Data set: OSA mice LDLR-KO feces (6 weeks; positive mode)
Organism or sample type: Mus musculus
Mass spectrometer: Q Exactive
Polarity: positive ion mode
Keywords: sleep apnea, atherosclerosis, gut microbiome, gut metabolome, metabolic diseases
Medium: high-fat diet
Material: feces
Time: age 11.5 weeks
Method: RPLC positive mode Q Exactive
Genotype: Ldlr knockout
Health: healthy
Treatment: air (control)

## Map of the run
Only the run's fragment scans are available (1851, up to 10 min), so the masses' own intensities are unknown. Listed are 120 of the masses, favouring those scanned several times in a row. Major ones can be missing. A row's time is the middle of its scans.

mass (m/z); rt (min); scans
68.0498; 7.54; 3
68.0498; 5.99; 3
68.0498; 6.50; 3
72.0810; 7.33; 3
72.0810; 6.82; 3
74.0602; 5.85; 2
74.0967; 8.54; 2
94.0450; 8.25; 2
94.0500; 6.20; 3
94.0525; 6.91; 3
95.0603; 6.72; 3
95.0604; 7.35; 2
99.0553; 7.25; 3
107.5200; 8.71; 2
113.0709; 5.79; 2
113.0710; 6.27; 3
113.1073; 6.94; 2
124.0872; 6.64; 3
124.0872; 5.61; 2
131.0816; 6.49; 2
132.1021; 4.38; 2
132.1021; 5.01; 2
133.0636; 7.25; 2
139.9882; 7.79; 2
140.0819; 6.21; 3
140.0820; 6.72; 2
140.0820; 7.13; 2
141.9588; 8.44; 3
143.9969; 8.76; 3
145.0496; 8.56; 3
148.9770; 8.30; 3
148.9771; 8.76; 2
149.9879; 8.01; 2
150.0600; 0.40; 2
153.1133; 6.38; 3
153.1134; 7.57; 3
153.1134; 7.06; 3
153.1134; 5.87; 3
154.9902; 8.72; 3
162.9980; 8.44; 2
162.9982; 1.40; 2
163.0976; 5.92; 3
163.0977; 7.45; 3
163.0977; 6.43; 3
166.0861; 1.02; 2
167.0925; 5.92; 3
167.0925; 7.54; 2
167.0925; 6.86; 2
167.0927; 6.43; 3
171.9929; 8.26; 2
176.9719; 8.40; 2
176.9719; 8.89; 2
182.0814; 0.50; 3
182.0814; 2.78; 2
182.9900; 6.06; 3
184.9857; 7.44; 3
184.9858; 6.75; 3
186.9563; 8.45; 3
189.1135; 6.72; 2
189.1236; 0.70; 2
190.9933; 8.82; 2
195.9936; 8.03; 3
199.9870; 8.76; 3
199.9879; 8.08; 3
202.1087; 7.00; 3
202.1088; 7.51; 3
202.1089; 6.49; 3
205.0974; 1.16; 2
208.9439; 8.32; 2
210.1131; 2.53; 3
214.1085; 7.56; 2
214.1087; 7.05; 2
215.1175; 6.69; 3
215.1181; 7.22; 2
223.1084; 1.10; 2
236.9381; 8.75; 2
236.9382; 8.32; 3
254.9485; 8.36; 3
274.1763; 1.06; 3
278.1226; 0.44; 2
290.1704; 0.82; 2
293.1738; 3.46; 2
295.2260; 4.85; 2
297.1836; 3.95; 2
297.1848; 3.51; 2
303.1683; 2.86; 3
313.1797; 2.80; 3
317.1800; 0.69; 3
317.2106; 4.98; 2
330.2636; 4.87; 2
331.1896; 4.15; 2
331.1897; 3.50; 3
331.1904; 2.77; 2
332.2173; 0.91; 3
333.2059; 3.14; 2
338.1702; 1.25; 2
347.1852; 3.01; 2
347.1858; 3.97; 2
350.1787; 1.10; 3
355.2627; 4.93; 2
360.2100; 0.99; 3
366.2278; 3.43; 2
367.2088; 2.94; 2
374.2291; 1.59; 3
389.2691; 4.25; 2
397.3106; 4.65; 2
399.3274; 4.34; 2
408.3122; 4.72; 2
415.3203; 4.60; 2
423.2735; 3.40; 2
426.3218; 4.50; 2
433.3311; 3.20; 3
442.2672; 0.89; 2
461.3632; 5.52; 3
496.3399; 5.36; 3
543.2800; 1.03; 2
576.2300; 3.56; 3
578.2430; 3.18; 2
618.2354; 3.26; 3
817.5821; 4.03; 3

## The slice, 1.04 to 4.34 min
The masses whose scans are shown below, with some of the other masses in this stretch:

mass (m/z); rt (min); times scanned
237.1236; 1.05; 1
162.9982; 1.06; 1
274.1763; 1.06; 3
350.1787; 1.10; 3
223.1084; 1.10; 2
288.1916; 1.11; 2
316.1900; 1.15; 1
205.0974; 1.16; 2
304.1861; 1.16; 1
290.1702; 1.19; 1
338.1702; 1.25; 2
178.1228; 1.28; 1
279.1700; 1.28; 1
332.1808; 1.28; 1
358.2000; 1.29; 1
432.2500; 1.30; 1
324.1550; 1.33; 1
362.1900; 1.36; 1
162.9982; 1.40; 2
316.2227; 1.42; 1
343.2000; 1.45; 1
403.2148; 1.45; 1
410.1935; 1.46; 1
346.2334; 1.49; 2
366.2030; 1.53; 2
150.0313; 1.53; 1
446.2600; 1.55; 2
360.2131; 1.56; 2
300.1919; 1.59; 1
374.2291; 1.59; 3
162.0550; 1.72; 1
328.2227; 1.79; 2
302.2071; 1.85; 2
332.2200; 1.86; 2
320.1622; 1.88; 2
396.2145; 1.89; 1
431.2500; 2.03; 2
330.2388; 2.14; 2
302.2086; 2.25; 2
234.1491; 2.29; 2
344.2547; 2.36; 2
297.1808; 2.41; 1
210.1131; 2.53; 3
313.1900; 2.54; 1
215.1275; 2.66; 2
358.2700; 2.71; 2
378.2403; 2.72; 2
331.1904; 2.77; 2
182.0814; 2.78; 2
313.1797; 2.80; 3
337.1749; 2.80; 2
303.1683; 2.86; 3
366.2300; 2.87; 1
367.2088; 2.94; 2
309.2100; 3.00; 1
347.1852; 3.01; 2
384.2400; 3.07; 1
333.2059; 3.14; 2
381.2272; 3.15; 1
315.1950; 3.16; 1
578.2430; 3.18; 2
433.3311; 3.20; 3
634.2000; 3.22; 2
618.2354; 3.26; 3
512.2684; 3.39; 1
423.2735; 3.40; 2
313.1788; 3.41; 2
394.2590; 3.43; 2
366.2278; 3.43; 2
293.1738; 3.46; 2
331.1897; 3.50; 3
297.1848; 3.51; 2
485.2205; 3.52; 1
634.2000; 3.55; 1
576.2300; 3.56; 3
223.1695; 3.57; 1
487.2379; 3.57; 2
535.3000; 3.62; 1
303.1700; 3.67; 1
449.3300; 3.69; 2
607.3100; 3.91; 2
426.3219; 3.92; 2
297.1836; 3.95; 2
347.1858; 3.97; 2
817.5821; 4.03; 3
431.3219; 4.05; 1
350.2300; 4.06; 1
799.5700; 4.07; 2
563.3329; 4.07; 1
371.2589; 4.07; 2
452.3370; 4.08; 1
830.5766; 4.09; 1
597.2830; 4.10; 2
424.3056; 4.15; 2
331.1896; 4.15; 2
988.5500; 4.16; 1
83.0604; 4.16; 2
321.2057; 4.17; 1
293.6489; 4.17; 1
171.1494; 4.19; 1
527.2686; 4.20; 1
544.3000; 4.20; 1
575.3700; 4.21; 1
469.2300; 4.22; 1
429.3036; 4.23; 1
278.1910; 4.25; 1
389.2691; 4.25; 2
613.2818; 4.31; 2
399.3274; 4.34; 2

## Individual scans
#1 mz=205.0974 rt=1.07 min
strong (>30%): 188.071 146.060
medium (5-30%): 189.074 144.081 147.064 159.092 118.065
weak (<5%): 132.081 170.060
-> Tryptophan, C11H12N2O2, [M+H]+, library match (level 2). SMILES NC(Cc1c[nH]c2ccccc12)C(=O)O Ambiguous: O=C(O)CNCc1c[nH]c2ccccc12 fits too.
Peaks:
188.071 = C11H10NO2+ (loss of NH3)
170.060 = C11H8NO+ (loss of H2O + NH3)
159.092 = C10H11N2+ (loss of CH2O2)
146.060 = C9H8NO+ (loss of C2H5NO)
144.081 = C10H10N+ (loss of CH3NO2)
132.081 = C9H10N+ (loss of C2H3NO2)
118.065 = C8H8N+ (loss of C3H5NO2)

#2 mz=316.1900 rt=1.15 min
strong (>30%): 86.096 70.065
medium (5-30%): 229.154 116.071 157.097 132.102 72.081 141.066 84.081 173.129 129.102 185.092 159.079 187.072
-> C14H26N3O5+; most likely C14H25N3O5 as [M+H]+. No structure assigned.
Candidates for C14H25N3O5 [M+H]+, with the chance of each:
12% Ser-Pro-Leu, CC(C)CC(NC(=O)C1CCCN1C(=O)C(N)CO)C(=O)O
6% Ser-Pro-Ile, CCC(C)C(NC(=O)C1CCCN1C(=O)C(N)CO)C(=O)O
82% not listed
Peaks:
229.154 = C11H21N2O3+ (loss of C3H5NO2)
187.072 = C7H11N2O4+ (loss of C7H15NO)
185.092 = C8H13N2O3+ (loss of C6H13NO2)
173.129 = C8H17N2O2+ (loss of C6H9NO3)
157.097 = C7H13N2O2+ (loss of C7H13NO3)
141.066 = C6H9N2O2+ (loss of C8H17NO3)
132.102 = C6H14NO2+ (loss of C8H12N2O3)
129.102 = C6H13N2O+ (loss of C8H13NO4)
116.071 = C5H10NO2+
86.096 = C5H12N+
84.081 = C5H10N+
72.081 = C4H10N+
70.065 = C4H8N+

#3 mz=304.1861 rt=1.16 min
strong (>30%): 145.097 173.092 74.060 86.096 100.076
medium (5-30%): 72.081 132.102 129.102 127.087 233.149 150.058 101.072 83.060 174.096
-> C13H26N3O5+; most likely C13H25N3O5 as [M+H]+. No structure assigned.
Candidates for C13H25N3O5 [M+H]+, with the chance of each:
9% Thr-Ala-Ile, CCC(C)C(NC(=O)C(C)NC(=O)C(N)C(C)O)C(=O)O
5% Thr-Ala-Leu, CC(C)CC(NC(=O)C(C)NC(=O)C(N)C(C)O)C(=O)O
3% Ala-Thr-Ile, CCC(C)C(NC(=O)C(NC(=O)C(C)N)C(C)O)C(=O)O
83% not listed
Peaks:
233.149 = C10H21N2O4+ (loss of C3H5NO)
173.092 = C7H13N2O3+ (loss of C6H13NO2)
145.097 = C6H13N2O2+ (loss of C7H13NO3)
132.102 = C6H14NO2+ (loss of C7H12N2O3)
129.102 = C6H13N2O+ (loss of C7H13NO4)
127.087 = C6H11N2O+ (loss of C7H15NO4)
101.072 = C4H9N2O+
100.076 = C5H10NO+
86.096 = C5H12N+
83.060 = C4H7N2+
74.060 = C3H8NO+
72.081 = C4H10N+

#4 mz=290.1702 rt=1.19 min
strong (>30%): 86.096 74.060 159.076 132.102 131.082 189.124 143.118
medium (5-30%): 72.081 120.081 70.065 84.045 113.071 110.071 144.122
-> C12H24N3O5+; most likely C12H23N3O5 as [M+H]+. No structure assigned.
Candidates for C12H23N3O5 [M+H]+, with the chance of each:
29% Thr-Gly-Leu, CC(C)CC(NC(=O)CNC(=O)C(N)C(C)O)C(=O)O
13% Thr-Gly-Ile, CCC(C)C(NC(=O)CNC(=O)C(N)C(C)O)C(=O)O
58% not listed
Peaks:
189.124 = C8H17N2O3+ (loss of C4H7NO2)
159.076 = C6H11N2O3+ (loss of C6H13NO2)
143.118 = C7H15N2O+ (loss of C5H9NO4)
132.102 = C6H14NO2+ (loss of C6H10N2O3)
131.082 = C5H11N2O2+ (loss of C7H13NO3)
120.081 = C8H10N+
113.071 = C5H9N2O+ (loss of C7H15NO4)
110.071 = C5H8N3+ (loss of C7H16O5)
86.096 = C5H12N+
84.045 = C4H6NO+
74.060 = C3H8NO+
72.081 = C4H10N+
70.065 = C4H8N+

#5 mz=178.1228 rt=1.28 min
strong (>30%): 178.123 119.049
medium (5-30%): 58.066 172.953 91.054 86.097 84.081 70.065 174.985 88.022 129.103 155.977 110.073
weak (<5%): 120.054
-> Composition C11H16NO+; not identified further.
Candidates for C11H16NO [M]+, with the chance of each:
28% (2-formylphenyl)methyl-trimethylazanium, C[N+](C)(C)Cc1ccccc1C=O
22% (3-formylphenyl)methyl-trimethylazanium, C[N+](C)(C)Cc1cccc(C=O)c1
10% trimethyl(phenacyl)azanium, C[N+](C)(C)CC(=O)c1ccccc1
40% not listed
Peaks:
178.123 = precursor
119.049 = C8H7O+ (loss of C3H9N)
91.054 = C7H7+ (loss of C4H9NO)
86.097 = C5H12N+ (loss of C6H4O)
84.081 = C5H10N+ (loss of C6H6O)
70.065 = C4H8N+ (loss of C7H8O)
58.066 = C3H8N+ (loss of C8H8O)

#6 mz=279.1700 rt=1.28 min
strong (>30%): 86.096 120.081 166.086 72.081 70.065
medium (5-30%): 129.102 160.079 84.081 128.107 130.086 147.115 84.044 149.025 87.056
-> Tentative: H-Leu-Phe-OH (C15H22N2O3, [M+H]+), CC(C)CC(N)C(=O)NC(Cc1ccccc1)C(=O)O, or a close isomer.
Peaks:
166.086 = C9H12NO2+ (loss of C6H11NO)
130.086 = C6H12NO2+ (loss of C9H11NO)
129.102 = C6H13N2O+ (loss of C9H10O2)
120.081 = C8H10N+ (loss of C7H13NO3)
86.096 = C5H12N+ (loss of C10H11NO3)
84.081 = C5H10N+ (loss of C10H13NO3)
84.044 = C4H6NO+ (loss of C11H17NO2)
72.081 = C4H10N+
70.065 = C4H8N+

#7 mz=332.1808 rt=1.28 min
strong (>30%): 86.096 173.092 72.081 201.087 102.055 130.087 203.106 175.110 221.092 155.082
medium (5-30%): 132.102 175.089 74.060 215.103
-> C14H26N3O6+; most likely C14H25N3O6 as [M+H]+. No structure assigned.
Peaks:
221.092 = C11H13N2O3+
215.103 = C9H15N2O4+ (loss of C5H11NO2)
203.106 = C13H15O2+
201.087 = C8H13N2O4+ (loss of C6H13NO2)
173.092 = C7H13N2O3+ (loss of C7H13NO3)
155.082 = C7H11N2O2+ (loss of C7H15NO4)
132.102 = C6H14NO2+
130.087 = C6H12NO2+
102.055 = C4H8NO2+
86.096 = C5H12N+
74.060 = C3H8NO+
72.081 = C4H10N+

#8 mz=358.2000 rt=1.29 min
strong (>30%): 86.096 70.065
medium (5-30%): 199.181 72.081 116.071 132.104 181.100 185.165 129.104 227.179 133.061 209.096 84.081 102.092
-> C16H28N3O6+; most likely C16H27N3O6 as [M+H]+. No structure assigned.
Candidates for C16H27N3O6 [M+H]+, with the chance of each:
12% Pro-Glu-Ile, CCC(C)C(NC(=O)C(CCC(=O)O)NC(=O)C1CCCN1)C(=O)O
3% Glu-Ile-Pro, CCC(C)C(NC(=O)C(N)CCC(=O)O)C(=O)N1CCCC1C(=O)O
85% not listed
Peaks:
209.096 = C15H13O+
199.181 = C11H23N2O+ (loss of C5H5NO5)
185.165 = C10H21N2O+ (loss of C6H7NO5)
181.100 = C14H13+
133.061 = C4H9N2O3+
116.071 = C5H10NO2+
102.092 = C5H12NO+
86.096 = C5H12N+
84.081 = C5H10N+
72.081 = C4H10N+
70.065 = C4H8N+

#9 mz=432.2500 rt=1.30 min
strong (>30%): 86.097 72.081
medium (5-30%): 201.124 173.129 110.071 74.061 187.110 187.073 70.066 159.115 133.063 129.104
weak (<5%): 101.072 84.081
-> By mass alone: 86.097 C5H12N+, 74.061 C3H8NO+, 72.081 C4H10N+, 70.066 C4H8N+. Tentative formulas, best first: C23H34N3O5+ 0.25.

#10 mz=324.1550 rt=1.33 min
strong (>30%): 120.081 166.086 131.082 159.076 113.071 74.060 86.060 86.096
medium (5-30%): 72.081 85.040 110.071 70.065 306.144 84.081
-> Composition C15H22N3O5+; not identified further. Possibly formed in the source.
Peaks:
306.144 = C15H20N3O4+ (loss of H2O)
166.086 = C9H12NO2+ (loss of C6H10N2O3)
159.076 = C6H11N2O3+ (loss of C9H11NO2)
131.082 = C5H11N2O2+ (loss of C10H11NO3)
120.081 = C8H10N+
113.071 = C5H9N2O+
110.071 = C5H8N3+
86.096 = C5H12N+
86.060 = C4H8NO+
85.040 = C3H5N2O+
84.081 = C5H10N+
74.060 = C3H8NO+
72.081 = C4H10N+
70.065 = C4H8N+

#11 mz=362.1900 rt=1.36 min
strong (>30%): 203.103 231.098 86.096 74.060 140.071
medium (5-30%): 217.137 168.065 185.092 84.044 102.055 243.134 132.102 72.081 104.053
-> C15H28N3O7+; most likely C15H27N3O7 as [M+H]+. No structure assigned.
Candidates for C15H27N3O7 [M+H]+, with the chance of each:
25% Thr-Glu-Leu, CC(C)CC(NC(=O)C(CCC(=O)O)NC(=O)C(N)C(C)O)C(=O)O
9% Thr-Glu-Ile, CCC(C)C(NC(=O)C(CCC(=O)O)NC(=O)C(N)C(C)O)C(=O)O
66% not listed
Peaks:
243.134 = C11H19N2O4+ (loss of C4H9NO3)
231.098 = C9H15N2O5+ (loss of C6H13NO2)
203.103 = C8H15N2O4+ (loss of C7H13NO3)
185.092 = C8H13N2O3+ (loss of C7H15NO4)
168.065 = C8H10NO3+ (loss of C7H18N2O4)
140.071 = C7H10NO2+
132.102 = C6H14NO2+
102.055 = C4H8NO2+
86.096 = C5H12N+
84.044 = C4H6NO+
74.060 = C3H8NO+
72.081 = C4H10N+

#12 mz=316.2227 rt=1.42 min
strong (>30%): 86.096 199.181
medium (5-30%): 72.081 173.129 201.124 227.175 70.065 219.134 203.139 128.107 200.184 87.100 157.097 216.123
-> C15H30N3O4+; most likely C15H29N3O4 as [M+H]+. No structure assigned.
Peaks:
227.175 = C12H23N2O2+ (loss of C3H7NO2)
219.134 = C9H19N2O4+ (loss of C6H11N)
216.123 = C10H18NO4+ (loss of C5H12N2)
203.139 = C9H19N2O3+ (loss of C6H11NO)
201.124 = C9H17N2O3+ (loss of C6H13NO)
199.181 = C11H23N2O+ (loss of C4H7NO3)
173.129 = C8H17N2O2+ (loss of C7H13NO2)
157.097 = C7H13N2O2+ (loss of C8H17NO2)
128.107 = C7H14NO+ (loss of C8H16N2O3)
86.096 = C5H12N+
72.081 = C4H10N+
70.065 = C4H8N+

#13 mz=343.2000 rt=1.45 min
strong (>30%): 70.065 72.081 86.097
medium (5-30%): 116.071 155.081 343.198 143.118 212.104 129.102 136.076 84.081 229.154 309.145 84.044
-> C15H27N4O5+; most likely C15H26N4O5 as [M+H]+. No structure assigned.
Peaks:
343.198 = precursor
229.154 = C11H21N2O3+ (loss of C4H6N2O2)
212.104 = C9H14N3O3+ (loss of C6H13NO2)
155.081 = C7H11N2O2+ (loss of C8H16N2O3)
143.118 = C7H15N2O+
136.076 = C8H10NO+
129.102 = C6H13N2O+
116.071 = C5H10NO2+
86.097 = C5H12N+
84.081 = C5H10N+
84.044 = C4H6NO+
72.081 = C4H10N+
70.065 = C4H8N+

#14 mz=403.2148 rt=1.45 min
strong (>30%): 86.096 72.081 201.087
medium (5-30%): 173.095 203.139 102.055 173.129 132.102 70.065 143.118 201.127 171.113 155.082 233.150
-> C17H31N4O7+; most likely C17H30N4O7 as [M+H]+. No structure assigned.
Peaks:
233.150 = C10H21N2O4+ (loss of C7H10N2O3)
203.139 = C9H19N2O3+
201.127 = C14H17O+
201.087 = C8H13N2O4+
173.129 = C8H17N2O2+
171.113 = C8H15N2O2+
155.082 = C7H11N2O2+
143.118 = C7H15N2O+
132.102 = C6H14NO2+
102.055 = C4H8NO2+
86.096 = C5H12N+
72.081 = C4H10N+
70.065 = C4H8N+

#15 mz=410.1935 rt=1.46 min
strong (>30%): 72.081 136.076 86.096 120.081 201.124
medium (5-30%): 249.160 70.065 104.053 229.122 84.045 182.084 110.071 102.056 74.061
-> C19H28N3O7+; most likely C19H27N3O7 as [M+H]+. No structure assigned.
Candidates for C19H27N3O7 [M+H]+, with the chance of each:
48% Val-Glu-Tyr, CC(C)C(N)C(=O)NC(CCC(=O)O)C(=O)NC(Cc1ccc(O)cc1)C(=O)O
8% Glu-Val-Tyr, CC(C)C(NC(=O)C(N)CCC(=O)O)C(=O)NC(Cc1ccc(O)cc1)C(=O)O
44% not listed
Peaks:
249.160 = C14H21N2O2+ (loss of C5H7NO5)
229.122 = C15H17O2+ (loss of C4H11N3O5)
201.124 = C9H17N2O3+
136.076 = C8H10NO+
120.081 = C8H10N+
110.071 = C5H8N3+
102.056 = C4H8NO2+
86.096 = C5H12N+
84.045 = C4H6NO+
74.061 = C3H8NO+
72.081 = C4H10N+
70.065 = C4H8N+

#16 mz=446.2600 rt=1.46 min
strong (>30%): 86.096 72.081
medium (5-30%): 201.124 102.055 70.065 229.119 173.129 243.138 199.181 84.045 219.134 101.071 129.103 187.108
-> C19H36N5O7+; most likely C19H35N5O7 as [M+H]+. No structure assigned. This scan alone may not settle the call.
Peaks:
243.138 = C16H19O2+
229.119 = C10H17N2O4+
219.134 = C9H19N2O4+
201.124 = C9H17N2O3+
199.181 = C11H23N2O+
187.108 = C8H15N2O3+
173.129 = C8H17N2O2+
129.103 = C6H13N2O+
102.055 = C4H8NO2+
101.071 = C4H9N2O+
86.096 = C5H12N+
84.045 = C4H6NO+
72.081 = C4H10N+
70.065 = C4H8N+

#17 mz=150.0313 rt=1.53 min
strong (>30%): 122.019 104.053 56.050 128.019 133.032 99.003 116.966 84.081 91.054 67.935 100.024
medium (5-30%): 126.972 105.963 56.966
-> By mass alone: 56.050 C3H6N+.

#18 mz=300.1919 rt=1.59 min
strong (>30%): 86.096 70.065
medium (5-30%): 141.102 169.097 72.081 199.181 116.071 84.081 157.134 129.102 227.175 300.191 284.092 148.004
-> C14H26N3O4+; most likely C14H25N3O4 as [M+H]+. No structure assigned.
Candidates for C14H25N3O4 [M+H]+, with the chance of each:
17% Ala-Ile-Pro, CCC(C)C(NC(=O)C(C)N)C(=O)N1CCCC1C(=O)O
7% Ile-Ala-Pro, CCC(C)C(N)C(=O)NC(C)C(=O)N1CCCC1C(=O)O
6% Leu-Ala-Pro, CC(C)CC(N)C(=O)NC(C)C(=O)N1CCCC1C(=O)O
70% not listed
Peaks:
300.191 = precursor
227.175 = C12H23N2O2+ (loss of C2H3NO2)
199.181 = C11H23N2O+ (loss of C3H3NO3)
169.097 = C8H13N2O2+ (loss of C6H13NO2)
157.134 = C8H17N2O+ (loss of C6H9NO3)
141.102 = C7H13N2O+ (loss of C7H13NO3)
129.102 = C6H13N2O+ (loss of C8H13NO3)
116.071 = C5H10NO2+ (loss of C9H16N2O2)
86.096 = C5H12N+
84.081 = C5H10N+
72.081 = C4H10N+
70.065 = C4H8N+

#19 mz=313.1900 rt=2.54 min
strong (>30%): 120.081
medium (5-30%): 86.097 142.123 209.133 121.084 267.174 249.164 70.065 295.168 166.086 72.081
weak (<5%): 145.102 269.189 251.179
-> By mass alone: 120.081 C8H10N+, 86.097 C5H12N+, 72.081 C4H10N+, 70.065 C4H8N+. Tentative formulas, best first: C19H25N2O2+ 0.41.

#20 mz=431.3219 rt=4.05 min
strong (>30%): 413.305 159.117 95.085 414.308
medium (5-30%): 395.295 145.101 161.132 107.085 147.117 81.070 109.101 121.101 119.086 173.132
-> By mass alone: 173.132 C13H17+, 161.132 C12H17+, 159.117 C12H15+, 147.117 C11H15+, 145.101 C11H13+, 121.101 C9H13+, 119.086 C9H11+, 109.101 C8H13+, 107.085 C8H11+, 95.085 C7H11+, 81.070 C6H9+.

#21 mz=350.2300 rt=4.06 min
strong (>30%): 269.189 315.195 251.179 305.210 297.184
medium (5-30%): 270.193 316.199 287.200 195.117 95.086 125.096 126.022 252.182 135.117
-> Tentatively CC(C)(O)c1ccc2c(c1)C(O)CC1C(C)(C(=O)O)CCCC21C or a related isomer (C20H28O4, [M+NH4]+).
Candidates for C20H28O4 [M+NH4]+, with the chance of each:
27% CC(C)(O)c1ccc2c(c1)C(O)CC1C(C)(C(=O)O)CCCC21C
12% CC(CO)c1ccc2c(c1)C(O)CC1C(C)(C(=O)O)CCCC21C
5% 1beta,7beta-Dihydroxydehydroabietic acid, CC(C)c1ccc2c(c1)C(O)CC1C(C)(C(=O)O)CCC(O)C21C
3% CC(C)(O)c1ccc2c(c1)CCC1C(C)(C(=O)O)CCC(O)C21C
3% CC(O)(CO)c1ccc2c(c1)CCC1C(C)(C(=O)O)CCCC21C
50% not listed
Peaks:
315.195 = C20H27O3+ (loss of H2O + NH3)
305.210 = C19H29O3+ (loss of CH3NO)
297.184 = C20H25O2+ (loss of 2 H2O + NH3)
287.200 = C19H27O2+ (loss of CH5NO2)
269.189 = C19H25O+
251.179 = C19H23+
135.117 = C10H15+
125.096 = C8H13O+
95.086 = C7H11+

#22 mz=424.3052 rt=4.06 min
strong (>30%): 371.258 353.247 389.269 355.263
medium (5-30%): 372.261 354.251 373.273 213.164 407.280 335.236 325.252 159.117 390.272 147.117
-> Likely 3-alpha-7-beta-12-keto, CC(CCC(=O)O)C1CCC2C3C(O)CC4CC(O)CCC4(C)C3CC(=O)C12C (C24H38O5, [M+NH4]+).
Candidates for C24H38O5 [M+NH4]+, with the chance of each:
72% 3-alpha-7-beta-12-keto, CC(CCC(=O)O)C1CCC2C3C(O)CC4CC(O)CCC4(C)C3CC(=O)C12C
6% 3alpha,12beta-Dihydroxy-11-oxo-5beta-cholan-24-oic Acid, CC(CCC(=O)O)C1CCC2C3CCC4CC(O)CCC4(C)C3C(=O)C(O)C12C
3% CC(CCC(=O)O)C1CC(=O)C2C3CCC4CC(O)CCC4(C)C3CC(O)C12C
3% 3alpha,9alpha-Dihydroxy-11-oxo-5beta-cholan-24-oic Acid, CC(CCC(=O)O)C1CCC2C3CCC4CC(O)CCC4(C)C3(O)C(=O)CC12C
16% not listed
Peaks:
407.280 = C24H39O5+ (loss of NH3)
389.269 = C24H37O4+ (loss of H2O + NH3)
371.258 = C24H35O3+ (loss of 2 H2O + NH3)
353.247 = C24H33O2+
335.236 = C24H31O+
325.252 = C23H33O+
213.164 = C16H21+
159.117 = C12H15+
147.117 = C11H15+

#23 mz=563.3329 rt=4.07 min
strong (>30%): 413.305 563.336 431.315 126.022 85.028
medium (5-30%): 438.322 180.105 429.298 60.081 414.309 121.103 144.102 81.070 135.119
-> C27H51N2O8S+; most likely C27H50N2O8S as [M+H]+. No structure assigned. This scan alone may not settle the call.
Candidates for C27H50N2O8S [M+H]+, with the chance of each:
15% C[N+](C)(C)CC(CC(=O)[O-])OC(=O)CCCCCCCC=CCCCCCCCC(=O)NCCS(=O)(=O)O (in silico)
85% not listed
Peaks:
563.336 = precursor
431.315 = C22H43N2O6+ (loss of C5H8O2S)
429.298 = C22H41N2O6+ (loss of C5H10O2S)
180.105 = C7H18NO2S+
144.102 = C7H14NO2+
126.022 = C2H8NO3S+
85.028 = C4H5O2+
81.070 = C6H9+
60.081 = C3H10N+

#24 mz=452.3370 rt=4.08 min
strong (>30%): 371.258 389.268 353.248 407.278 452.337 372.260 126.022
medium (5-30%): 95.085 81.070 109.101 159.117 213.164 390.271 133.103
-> Tentative composition C26H46NO5+.
Peaks:
452.337 = precursor
407.278 = C24H39O5+ (loss of C2H7N)
389.268 = C24H37O4+
371.258 = C24H35O3+
353.248 = C24H33O2+
213.164 = C16H21+
159.117 = C12H15+
109.101 = C8H13+
95.085 = C7H11+
81.070 = C6H9+

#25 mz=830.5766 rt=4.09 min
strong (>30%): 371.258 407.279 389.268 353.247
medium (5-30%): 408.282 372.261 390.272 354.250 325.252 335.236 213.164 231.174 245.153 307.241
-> Comes out with scan 22, and the two masses fit one molecule, C24H38O5, as [M+NH4]+ there and [2M+NH4]+ here. [2M+NH4]+ of C24H38O5; best candidate, uncertain: 3-alpha-7-beta-12-keto, CC(CCC(=O)O)C1CCC2C3C(O)CC4CC(O)CCC4(C)C3CC(=O)C12C. Class: Steroids and steroid derivatives. This ion alone may not settle the call.
Peaks:
407.279 = C24H39O5+
389.268 = C24H37O4+
371.258 = C24H35O3+
353.247 = C24H33O2+
335.236 = C24H31O+
325.252 = C23H33O+
307.241 = C23H31+
245.153 = C16H21O2+
231.174 = C16H23O+
213.164 = C16H21+

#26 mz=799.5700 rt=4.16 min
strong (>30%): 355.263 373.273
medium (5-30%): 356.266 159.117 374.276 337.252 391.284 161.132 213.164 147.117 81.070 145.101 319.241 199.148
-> By mass alone: 161.132 C12H17+, 159.117 C12H15+, 147.117 C11H15+, 145.101 C11H13+, 81.070 C6H9+.

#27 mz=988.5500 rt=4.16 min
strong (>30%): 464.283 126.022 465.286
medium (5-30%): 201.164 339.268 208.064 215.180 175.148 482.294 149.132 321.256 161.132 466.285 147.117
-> By mass alone: 161.132 C12H17+, 149.132 C11H17+, 147.117 C11H15+.

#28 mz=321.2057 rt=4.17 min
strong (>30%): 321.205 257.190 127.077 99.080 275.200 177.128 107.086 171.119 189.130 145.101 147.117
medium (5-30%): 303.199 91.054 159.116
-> C19H29O4+; most likely C19H28O4 as [M+H]+. No structure assigned.
Peaks:
321.205 = precursor
275.200 = C18H27O2+ (loss of CH2O2)
257.190 = C18H25O+ (loss of CH2O2 + H2O)
177.128 = C12H17O+ (loss of C7H12O3)
159.116 = C12H15+ (loss of C7H14O4)
147.117 = C11H15+ (loss of C8H14O4)
145.101 = C11H13+ (loss of C8H16O4)
107.086 = C8H11+
99.080 = C6H11O+
91.054 = C7H7+

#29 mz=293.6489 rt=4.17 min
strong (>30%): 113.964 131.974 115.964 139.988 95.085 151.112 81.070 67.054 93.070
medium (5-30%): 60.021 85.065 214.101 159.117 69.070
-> By mass alone: 93.070 C7H9+, 81.070 C6H9+, 69.070 C5H9+, 67.054 C5H7+.

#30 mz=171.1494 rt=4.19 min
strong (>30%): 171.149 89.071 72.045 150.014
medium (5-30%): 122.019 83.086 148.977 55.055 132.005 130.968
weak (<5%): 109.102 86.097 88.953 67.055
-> [M+H]+ of C9H18N2O; best candidate, uncertain: 3-Cyclohexyl-1,1-dimethylurea, CN(C)C(=O)NC1CCCCC1.
Candidates for C9H18N2O [M+H]+, with the chance of each:
63% 3-Cyclohexyl-1,1-dimethylurea, CN(C)C(=O)NC1CCCCC1
37% not listed
Peaks:
171.149 = precursor
109.102 = C8H13+ (loss of CH6N2O)
89.071 = C3H9N2O+ (loss of C6H10)
86.097 = C5H12N+ (loss of C4H7NO)
83.086 = C6H11+ (loss of C3H8N2O)
72.045 = C3H6NO+ (loss of C6H13N)
55.055 = C4H7+ (loss of C5H12N2O)

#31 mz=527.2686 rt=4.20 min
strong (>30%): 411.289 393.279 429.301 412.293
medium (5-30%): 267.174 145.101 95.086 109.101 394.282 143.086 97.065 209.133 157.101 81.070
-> Composition C27H43O8S+; not identified further. This scan alone may not settle the call.
Peaks:
429.301 = C27H41O4+ (loss of H2O4S)
267.174 = C19H23O+
209.133 = C16H17+
157.101 = C12H13+
145.101 = C11H13+
143.086 = C11H11+
109.101 = C8H13+
97.065 = C6H9O+
95.086 = C7H11+
81.070 = C6H9+

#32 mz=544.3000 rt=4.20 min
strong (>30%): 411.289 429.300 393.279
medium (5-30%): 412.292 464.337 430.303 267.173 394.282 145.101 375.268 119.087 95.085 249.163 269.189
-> Precursor loses HPO3 to 464.337. By mass alone: 145.101 C11H13+, 95.085 C7H11+.

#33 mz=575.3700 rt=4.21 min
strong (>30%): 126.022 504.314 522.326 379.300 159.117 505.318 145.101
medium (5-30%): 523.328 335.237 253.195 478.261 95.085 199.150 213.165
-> Tentatively CC(CCCC(C)C1CCC2C3C(O)CC4CC(O)CCC4(C)C3CC(O)C12C)C(=O)NCCS(=O)(=O)O or a related isomer (C29H51NO7S, [M+NH4]+).
Candidates for C29H51NO7S [M+NH4]+, with the chance of each:
27% CC(CCCC(C)C1CCC2C3C(O)CC4CC(O)CCC4(C)C3CC(O)C12C)C(=O)NCCS(=O)(=O)O
3% CC(CCCC(C)C1CCC2C3C(O)CC4CC(O)CC(O)C4(C)C3CCC12C)C(=O)NCCS(=O)(=O)O
70% not listed
Peaks:
522.326 = C29H48NO5S+ (loss of 2 H2O + NH3)
504.314 = C29H46NO4S+
335.237 = C16H35N2O3S+
253.195 = C19H25+
213.165 = C16H21+
199.150 = C15H19+
159.117 = C12H15+
145.101 = C11H13+
126.022 = C2H8NO3S+
95.085 = C7H11+

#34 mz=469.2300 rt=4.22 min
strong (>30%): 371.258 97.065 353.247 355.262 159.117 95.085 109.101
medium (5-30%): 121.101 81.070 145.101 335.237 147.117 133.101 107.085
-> C24H37O7S+; most likely C24H36O7S as [M+H]+. No structure assigned.
Peaks:
371.258 = C24H35O3+ (loss of H2O4S)
159.117 = C12H15+
147.117 = C11H15+
145.101 = C11H13+
133.101 = C10H13+
121.101 = C9H13+
109.101 = C8H13+
107.085 = C8H11+
97.065 = C6H9O+
95.085 = C7H11+
81.070 = C6H9+

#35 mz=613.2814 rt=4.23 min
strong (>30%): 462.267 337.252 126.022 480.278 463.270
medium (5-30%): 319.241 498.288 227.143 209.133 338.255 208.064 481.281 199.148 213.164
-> Tentatively 3-Sulfocholyltaurine, CC(CCC(=O)NCCS(=O)(=O)O)C1CCC2C3C(O)CC4CC(OS(=O)(=O)O)CCC4(C)C3CC(O)C12C or a related isomer (C26H45NO10S2, [M+NH4]+).
Candidates for C26H45NO10S2 [M+NH4]+, with the chance of each:
28% 3-Sulfocholyltaurine, CC(CCC(=O)NCCS(=O)(=O)O)C1CCC2C3C(O)CC4CC(OS(=O)(=O)O)CCC4(C)C3CC(O)C12C
14% CC(CCC(=O)NCCS(=O)(=O)O)C1CCC2C3C(OS(=O)(=O)O)CC4CC(O)CCC4(C)C3CC(O)C12C
3% CC(CCC(=O)NCCS(=O)(=O)O)C1CCC2C3C(O)CC4CC(O)CCC4(C)C3CC(OS(=O)(=O)O)C12C (in silico)
55% not listed
Peaks:
498.288 = C23H48NO6S2+ (loss of C3HNO4)
227.143 = C16H19O+
213.164 = C16H21+
208.064 = C7H14NO4S+
199.148 = C15H19+
126.022 = C2H8NO3S+

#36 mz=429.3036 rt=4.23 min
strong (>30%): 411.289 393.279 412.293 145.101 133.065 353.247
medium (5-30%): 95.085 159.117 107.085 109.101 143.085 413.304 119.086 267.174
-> Composition C27H41O4+; not identified further. This scan alone may not settle the call.
Candidates for C27H40O4 [M+H]+, with the chance of each:
6% CC(=O)OC1CC2C3(C)CCCC(C)(C)C3CCC2(C)C2CC=C(C=O)C(C=O)C12C
5% C=C1CCC(O)CC1=CC=C1CCCC2(C)C1CCC2C(C)CC1CC(C)(O)C(=O)O1
89% not listed
Peaks:
411.289 = C27H39O3+ (loss of H2O)
393.279 = C27H37O2+ (loss of 2 H2O)
353.247 = C24H33O2+ (loss of C3H8O2)
267.174 = C19H23O+ (loss of C8H18O3)
159.117 = C12H15+
145.101 = C11H13+
143.085 = C11H11+
133.065 = C9H9O+
119.086 = C9H11+
109.101 = C8H13+
107.085 = C8H11+
95.085 = C7H11+

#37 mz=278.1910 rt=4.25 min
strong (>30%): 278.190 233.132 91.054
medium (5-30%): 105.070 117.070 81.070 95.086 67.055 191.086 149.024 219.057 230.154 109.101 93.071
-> Tentative composition C20H24N+. Class: Dibenzocycloheptenes.
Peaks:
278.190 = precursor
233.132 = C18H17+ (loss of C2H7N)
191.086 = C15H11+ (loss of C5H13N)
117.070 = C9H9+ (loss of C11H15N)
109.101 = C8H13+ (loss of C12H11N)
105.070 = C8H9+ (loss of C12H15N)
95.086 = C7H11+ (loss of C13H13N)
93.071 = C7H9+ (loss of C13H15N)
91.054 = C7H7+ (loss of C13H17N)
81.070 = C6H9+ (loss of C14H15N)
67.055 = C5H7+

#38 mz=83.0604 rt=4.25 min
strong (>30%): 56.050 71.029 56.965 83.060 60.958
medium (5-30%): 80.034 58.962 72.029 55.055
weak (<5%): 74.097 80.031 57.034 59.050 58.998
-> Composition C4H7N2+; not identified further. This scan alone may not settle the call. Some main peaks are unassigned, so the spectrum may be mixed.

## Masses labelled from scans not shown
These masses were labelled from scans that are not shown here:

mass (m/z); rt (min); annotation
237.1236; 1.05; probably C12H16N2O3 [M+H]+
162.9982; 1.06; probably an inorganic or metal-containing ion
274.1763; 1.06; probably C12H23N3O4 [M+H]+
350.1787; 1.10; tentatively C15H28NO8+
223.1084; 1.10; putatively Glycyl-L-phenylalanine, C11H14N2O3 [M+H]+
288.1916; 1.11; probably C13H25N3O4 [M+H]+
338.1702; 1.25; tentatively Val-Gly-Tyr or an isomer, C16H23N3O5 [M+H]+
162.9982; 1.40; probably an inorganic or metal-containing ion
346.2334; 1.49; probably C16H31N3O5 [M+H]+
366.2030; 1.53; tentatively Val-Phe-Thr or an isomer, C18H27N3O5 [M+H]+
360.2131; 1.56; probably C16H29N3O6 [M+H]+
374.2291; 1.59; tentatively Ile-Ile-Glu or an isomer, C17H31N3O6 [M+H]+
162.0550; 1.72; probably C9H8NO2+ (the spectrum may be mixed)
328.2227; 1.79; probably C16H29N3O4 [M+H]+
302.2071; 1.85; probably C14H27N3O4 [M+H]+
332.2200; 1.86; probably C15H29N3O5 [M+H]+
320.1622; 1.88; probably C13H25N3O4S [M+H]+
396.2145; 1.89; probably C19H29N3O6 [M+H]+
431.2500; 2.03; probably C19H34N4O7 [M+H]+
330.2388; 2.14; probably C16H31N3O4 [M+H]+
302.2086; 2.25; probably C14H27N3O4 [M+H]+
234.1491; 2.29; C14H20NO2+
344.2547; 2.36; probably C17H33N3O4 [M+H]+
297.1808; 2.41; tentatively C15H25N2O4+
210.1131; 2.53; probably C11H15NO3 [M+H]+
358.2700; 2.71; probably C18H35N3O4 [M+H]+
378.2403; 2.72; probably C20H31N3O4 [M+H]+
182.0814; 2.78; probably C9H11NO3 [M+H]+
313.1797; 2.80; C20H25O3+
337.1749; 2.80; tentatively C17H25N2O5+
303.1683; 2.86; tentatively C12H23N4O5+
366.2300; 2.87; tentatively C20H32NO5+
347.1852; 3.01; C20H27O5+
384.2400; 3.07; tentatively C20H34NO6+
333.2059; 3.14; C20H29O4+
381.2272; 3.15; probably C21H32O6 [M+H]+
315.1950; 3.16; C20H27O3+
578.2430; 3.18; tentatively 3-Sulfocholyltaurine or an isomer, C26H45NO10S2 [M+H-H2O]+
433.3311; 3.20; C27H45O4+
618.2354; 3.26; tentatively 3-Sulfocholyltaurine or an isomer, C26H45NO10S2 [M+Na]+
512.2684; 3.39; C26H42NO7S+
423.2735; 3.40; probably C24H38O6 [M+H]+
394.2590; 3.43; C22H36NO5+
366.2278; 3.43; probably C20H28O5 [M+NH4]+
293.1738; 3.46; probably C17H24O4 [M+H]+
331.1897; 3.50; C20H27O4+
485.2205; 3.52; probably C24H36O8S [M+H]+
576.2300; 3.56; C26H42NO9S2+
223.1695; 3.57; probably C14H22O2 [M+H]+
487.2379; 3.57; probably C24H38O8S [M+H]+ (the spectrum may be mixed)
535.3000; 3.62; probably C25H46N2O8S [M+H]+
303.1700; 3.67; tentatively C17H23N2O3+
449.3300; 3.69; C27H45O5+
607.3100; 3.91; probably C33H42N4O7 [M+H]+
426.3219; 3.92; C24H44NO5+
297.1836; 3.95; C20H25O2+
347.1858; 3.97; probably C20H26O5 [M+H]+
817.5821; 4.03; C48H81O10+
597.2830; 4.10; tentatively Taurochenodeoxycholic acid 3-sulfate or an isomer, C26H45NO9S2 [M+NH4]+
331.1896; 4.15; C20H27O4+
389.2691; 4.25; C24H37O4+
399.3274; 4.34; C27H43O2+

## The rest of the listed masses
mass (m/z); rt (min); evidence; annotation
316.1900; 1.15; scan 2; probably C14H25N3O5 [M+H]+
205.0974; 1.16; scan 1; putatively Tryptophan or an isomer, C11H12N2O2 [M+H]+
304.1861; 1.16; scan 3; probably C13H25N3O5 [M+H]+
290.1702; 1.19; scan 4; probably C12H23N3O5 [M+H]+
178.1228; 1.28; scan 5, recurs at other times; C11H16NO+ (perhaps background, or a peak's tail)
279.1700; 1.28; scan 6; tentatively H-Leu-Phe-OH or an isomer, C15H22N2O3 [M+H]+
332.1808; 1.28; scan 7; probably C14H25N3O6 [M+H]+
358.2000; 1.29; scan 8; probably C16H27N3O6 [M+H]+
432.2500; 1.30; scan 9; unassigned
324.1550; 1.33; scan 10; C15H22N3O5+
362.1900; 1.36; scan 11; probably C15H27N3O7 [M+H]+
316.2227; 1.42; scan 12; probably C15H29N3O4 [M+H]+
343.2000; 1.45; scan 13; probably C15H26N4O5 [M+H]+
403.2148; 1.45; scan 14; probably C17H30N4O7 [M+H]+
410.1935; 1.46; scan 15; probably C19H27N3O7 [M+H]+
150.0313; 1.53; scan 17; unassigned
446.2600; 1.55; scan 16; probably C19H35N5O7 [M+H]+
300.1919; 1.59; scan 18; probably C14H25N3O4 [M+H]+
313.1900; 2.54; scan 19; unassigned
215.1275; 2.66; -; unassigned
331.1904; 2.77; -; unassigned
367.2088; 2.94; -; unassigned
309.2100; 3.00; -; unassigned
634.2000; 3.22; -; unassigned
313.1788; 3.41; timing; probably [M+H-2H2O]+ of the molecule that gives 366.2278 (C20H28O5)
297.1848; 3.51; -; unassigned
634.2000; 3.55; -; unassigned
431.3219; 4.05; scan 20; unassigned
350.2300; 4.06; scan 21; tentatively CC(C)(O)c1ccc2c(c1)C(O)CC1C(C)(C(=O)O)CCCC21C or an isomer, C20H28O4 [M+NH4]+
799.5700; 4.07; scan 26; unassigned
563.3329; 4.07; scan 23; probably C27H50N2O8S [M+H]+
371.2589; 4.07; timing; probably [M+H-2H2O]+ of the molecule that gives 424.3056 (likely 3-alpha-7-beta-12-keto)
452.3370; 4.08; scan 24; tentatively C26H46NO5+
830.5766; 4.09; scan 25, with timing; probably [2M+NH4]+ of the molecule that gives 424.3056 (likely 3-alpha-7-beta-12-keto)
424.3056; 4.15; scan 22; likely 3-alpha-7-beta-12-keto, C24H38O5 [M+NH4]+
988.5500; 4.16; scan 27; unassigned
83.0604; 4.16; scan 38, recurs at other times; probably C4H7N2+ (the spectrum may be mixed) (perhaps background, or a peak's tail)
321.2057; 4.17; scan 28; probably C19H28O4 [M+H]+
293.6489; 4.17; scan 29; unassigned
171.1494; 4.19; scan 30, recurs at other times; tentatively 3-Cyclohexyl-1,1-dimethylurea, C9H18N2O [M+H]+ (perhaps background, or a peak's tail)
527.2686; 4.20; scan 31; probably C27H43O8S+
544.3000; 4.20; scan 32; unassigned
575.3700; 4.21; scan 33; tentatively CC(CCCC(C)C1CCC2C3C(O)CC4CC(O)CCC4(C)C3CC(O)C12C)C(=O)NCCS(=O)(=O)O or an isomer, C29H51NO7S [M+NH4]+
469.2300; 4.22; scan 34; probably C24H36O7S [M+H]+
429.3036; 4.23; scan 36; probably C27H41O4+
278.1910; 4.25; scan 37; tentatively C20H24N+
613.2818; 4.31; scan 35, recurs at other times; tentatively 3-Sulfocholyltaurine or an isomer, C26H45NO10S2 [M+NH4]+ (perhaps background, or a peak's tail)

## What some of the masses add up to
- At 3.43 min, 2 masses probably come from one molecule, C20H28O5: 366.2278 [M+NH4]+ and 313.1788 [M+H-2H2O]+.
- At 4.15 min, 3 masses probably come from one molecule, likely 3-alpha-7-beta-12-keto (C24H38O5): 424.3056 [M+NH4]+, 371.2589 [M+H-2H2O]+ and 830.5766 [2M+NH4]+.